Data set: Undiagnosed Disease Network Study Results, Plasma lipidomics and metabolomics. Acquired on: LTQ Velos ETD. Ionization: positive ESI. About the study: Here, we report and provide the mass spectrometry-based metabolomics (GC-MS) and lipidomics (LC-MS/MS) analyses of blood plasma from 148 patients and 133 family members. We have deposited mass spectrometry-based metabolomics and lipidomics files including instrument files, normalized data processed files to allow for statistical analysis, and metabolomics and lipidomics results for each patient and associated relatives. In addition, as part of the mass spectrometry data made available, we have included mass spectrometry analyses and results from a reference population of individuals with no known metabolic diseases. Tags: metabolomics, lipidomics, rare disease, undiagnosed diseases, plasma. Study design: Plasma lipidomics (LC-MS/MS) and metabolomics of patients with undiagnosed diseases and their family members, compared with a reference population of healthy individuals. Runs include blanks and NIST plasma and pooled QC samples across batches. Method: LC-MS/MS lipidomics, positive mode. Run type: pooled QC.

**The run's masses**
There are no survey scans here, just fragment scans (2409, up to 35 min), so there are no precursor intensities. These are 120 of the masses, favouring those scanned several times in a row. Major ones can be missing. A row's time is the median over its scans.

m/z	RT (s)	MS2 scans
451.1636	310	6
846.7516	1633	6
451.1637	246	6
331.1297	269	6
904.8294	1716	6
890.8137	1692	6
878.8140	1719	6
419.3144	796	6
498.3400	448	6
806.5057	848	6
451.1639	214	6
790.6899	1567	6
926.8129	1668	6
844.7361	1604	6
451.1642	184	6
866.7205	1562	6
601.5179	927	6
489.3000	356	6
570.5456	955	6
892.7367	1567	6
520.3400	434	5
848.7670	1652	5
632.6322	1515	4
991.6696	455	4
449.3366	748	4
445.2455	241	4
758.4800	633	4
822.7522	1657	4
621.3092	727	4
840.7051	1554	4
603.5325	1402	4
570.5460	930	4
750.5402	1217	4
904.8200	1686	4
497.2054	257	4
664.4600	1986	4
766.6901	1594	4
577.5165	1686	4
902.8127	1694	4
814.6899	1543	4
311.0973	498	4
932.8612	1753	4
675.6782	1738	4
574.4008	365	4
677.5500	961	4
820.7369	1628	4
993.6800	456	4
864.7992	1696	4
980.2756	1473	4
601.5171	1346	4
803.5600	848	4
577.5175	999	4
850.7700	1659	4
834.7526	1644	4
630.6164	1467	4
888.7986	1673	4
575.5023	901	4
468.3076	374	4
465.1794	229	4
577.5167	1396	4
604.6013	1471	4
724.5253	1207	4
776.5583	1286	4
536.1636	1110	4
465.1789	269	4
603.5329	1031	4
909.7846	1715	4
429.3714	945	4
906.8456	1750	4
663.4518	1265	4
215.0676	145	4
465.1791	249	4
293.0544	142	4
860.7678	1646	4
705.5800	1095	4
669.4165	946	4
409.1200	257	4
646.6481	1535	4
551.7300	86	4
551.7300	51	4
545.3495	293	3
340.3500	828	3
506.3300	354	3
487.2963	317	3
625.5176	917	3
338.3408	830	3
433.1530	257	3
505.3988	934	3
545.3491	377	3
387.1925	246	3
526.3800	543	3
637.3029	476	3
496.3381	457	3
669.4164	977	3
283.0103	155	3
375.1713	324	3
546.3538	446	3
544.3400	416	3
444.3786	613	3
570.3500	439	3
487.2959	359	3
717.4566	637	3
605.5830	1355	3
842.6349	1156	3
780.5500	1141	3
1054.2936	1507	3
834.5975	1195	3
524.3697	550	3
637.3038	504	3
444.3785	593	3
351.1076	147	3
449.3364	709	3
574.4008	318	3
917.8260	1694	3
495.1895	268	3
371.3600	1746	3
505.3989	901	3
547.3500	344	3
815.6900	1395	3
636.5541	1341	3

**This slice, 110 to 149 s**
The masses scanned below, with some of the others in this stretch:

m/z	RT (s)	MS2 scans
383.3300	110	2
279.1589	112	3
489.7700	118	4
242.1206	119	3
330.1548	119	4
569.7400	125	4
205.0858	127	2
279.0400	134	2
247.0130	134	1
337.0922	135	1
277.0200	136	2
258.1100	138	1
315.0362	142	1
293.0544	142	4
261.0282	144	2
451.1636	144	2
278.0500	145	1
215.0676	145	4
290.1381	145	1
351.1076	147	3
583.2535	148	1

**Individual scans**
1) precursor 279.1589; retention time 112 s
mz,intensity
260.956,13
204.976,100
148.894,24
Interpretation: Best ion formula, uncertain: C16H23O4+. This scan alone may not settle the call. Some main peaks are unassigned, so the spectrum may be mixed.

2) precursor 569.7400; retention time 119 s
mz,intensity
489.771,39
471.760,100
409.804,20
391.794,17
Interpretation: Likely inorganic or metal-containing ion.

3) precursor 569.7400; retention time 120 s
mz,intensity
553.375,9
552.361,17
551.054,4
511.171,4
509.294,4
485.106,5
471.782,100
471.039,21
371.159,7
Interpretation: Likely inorganic or metal-containing ion. This scan alone may not settle the call.

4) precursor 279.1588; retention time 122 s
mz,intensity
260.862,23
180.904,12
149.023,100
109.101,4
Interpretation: C16H23O4+; most likely C16H22O4 as [M+H]+. No structure assigned.
Assigned peaks:
- 109.101 C8H13+
- 149.023 C8H5O3+

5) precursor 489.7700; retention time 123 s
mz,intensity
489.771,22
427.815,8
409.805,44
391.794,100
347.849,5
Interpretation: Likely inorganic or metal-containing ion.

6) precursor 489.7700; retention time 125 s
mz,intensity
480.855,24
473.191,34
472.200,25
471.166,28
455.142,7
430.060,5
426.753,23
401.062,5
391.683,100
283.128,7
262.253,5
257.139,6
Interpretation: Likely inorganic or metal-containing ion. This scan alone may not settle the call.

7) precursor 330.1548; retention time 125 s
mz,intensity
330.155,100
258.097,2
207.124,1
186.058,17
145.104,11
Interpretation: Ranked ion formulas (unconfirmed): C16H28NO2S2+ 0.81. The first would be C16H27NO2S2 as [M+H]+. Assuming C16H28NO2S2+: peaks explained: 258.097 C12H20NOS2+, 207.124 C10H23S2+, 186.058 C8H12NO2S+, 145.104 C8H17S+.

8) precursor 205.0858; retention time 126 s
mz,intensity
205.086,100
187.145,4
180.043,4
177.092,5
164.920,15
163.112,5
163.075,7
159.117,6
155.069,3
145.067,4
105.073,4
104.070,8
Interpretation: Best ion formula, uncertain: C12H13O3+. This scan alone may not settle the call.

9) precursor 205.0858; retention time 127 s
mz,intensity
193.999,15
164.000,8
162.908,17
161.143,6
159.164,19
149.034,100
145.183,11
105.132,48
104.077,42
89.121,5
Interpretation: Best ion formula, uncertain: C12H13O3+. This scan alone may not settle the call. Some main peaks are unassigned, so the spectrum may be mixed.

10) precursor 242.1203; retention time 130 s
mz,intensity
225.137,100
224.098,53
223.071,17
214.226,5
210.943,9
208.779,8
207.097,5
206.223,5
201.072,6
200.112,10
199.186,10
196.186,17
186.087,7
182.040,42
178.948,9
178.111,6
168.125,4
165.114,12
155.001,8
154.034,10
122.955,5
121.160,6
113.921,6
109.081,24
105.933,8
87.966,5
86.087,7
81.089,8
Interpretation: Best ion formula, uncertain: C12H20NO2S+. This scan alone may not settle the call. Some main peaks are unassigned, so the spectrum may be mixed.

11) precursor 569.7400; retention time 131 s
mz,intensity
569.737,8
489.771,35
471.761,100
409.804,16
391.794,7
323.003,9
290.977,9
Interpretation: Likely inorganic or metal-containing ion.

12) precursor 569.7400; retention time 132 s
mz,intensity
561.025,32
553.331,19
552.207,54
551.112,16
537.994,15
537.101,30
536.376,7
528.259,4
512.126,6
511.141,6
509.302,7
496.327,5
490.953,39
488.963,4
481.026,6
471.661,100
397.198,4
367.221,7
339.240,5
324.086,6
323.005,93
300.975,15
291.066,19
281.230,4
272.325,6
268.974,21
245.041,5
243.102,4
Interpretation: Likely inorganic or metal-containing ion. This scan alone may not settle the call.

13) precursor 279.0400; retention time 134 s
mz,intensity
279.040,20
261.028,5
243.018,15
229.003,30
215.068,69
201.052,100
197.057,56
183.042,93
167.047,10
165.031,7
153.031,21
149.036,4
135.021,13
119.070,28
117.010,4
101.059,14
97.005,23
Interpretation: Unknown.

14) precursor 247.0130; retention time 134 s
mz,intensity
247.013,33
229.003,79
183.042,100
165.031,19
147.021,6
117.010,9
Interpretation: C5H13O7P2+; most likely C5H12O7P2 as [M+H]+. No structure assigned.

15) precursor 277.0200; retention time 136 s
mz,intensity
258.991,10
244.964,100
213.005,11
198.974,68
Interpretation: Likely inorganic or metal-containing ion.

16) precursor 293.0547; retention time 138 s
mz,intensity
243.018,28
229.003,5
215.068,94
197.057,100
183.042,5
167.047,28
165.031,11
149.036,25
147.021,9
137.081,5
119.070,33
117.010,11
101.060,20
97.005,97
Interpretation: Likely inorganic or metal-containing ion. This scan alone may not settle the call.

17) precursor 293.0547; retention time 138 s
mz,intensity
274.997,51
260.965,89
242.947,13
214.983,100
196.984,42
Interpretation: Likely inorganic or metal-containing ion.

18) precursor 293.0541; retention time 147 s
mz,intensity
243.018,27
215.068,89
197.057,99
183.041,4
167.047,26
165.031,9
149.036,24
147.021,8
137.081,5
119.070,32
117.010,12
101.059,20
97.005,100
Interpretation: Likely inorganic or metal-containing ion. This scan alone may not settle the call.

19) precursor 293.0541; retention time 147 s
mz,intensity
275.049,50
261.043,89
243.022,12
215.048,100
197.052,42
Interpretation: Likely inorganic or metal-containing ion. This scan alone may not settle the call.

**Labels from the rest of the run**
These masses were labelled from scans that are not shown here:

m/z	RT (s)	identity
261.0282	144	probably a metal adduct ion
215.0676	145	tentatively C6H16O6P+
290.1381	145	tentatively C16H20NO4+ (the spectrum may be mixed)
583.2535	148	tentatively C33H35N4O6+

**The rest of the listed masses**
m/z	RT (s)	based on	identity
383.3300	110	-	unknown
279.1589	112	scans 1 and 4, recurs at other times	probably C16H22O4 [M+H]+ (perhaps background, or a peak's tail)
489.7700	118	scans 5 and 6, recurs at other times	probably an inorganic or metal-containing ion (perhaps background, or a peak's tail)
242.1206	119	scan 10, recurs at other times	tentatively C12H20NO2S+ (the spectrum may be mixed) (perhaps background, or a peak's tail)
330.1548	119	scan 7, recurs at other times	unknown (perhaps background, or a peak's tail)
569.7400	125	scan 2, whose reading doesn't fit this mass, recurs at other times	unknown (perhaps background, or a peak's tail)
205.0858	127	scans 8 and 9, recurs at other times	tentatively C12H13O3+ (perhaps background, or a peak's tail)
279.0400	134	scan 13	unknown
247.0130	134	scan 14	probably C5H12O7P2 [M+H]+
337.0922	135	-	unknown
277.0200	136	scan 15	probably an inorganic or metal-containing ion
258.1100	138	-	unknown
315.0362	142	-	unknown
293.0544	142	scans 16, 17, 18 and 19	probably an inorganic or metal-containing ion
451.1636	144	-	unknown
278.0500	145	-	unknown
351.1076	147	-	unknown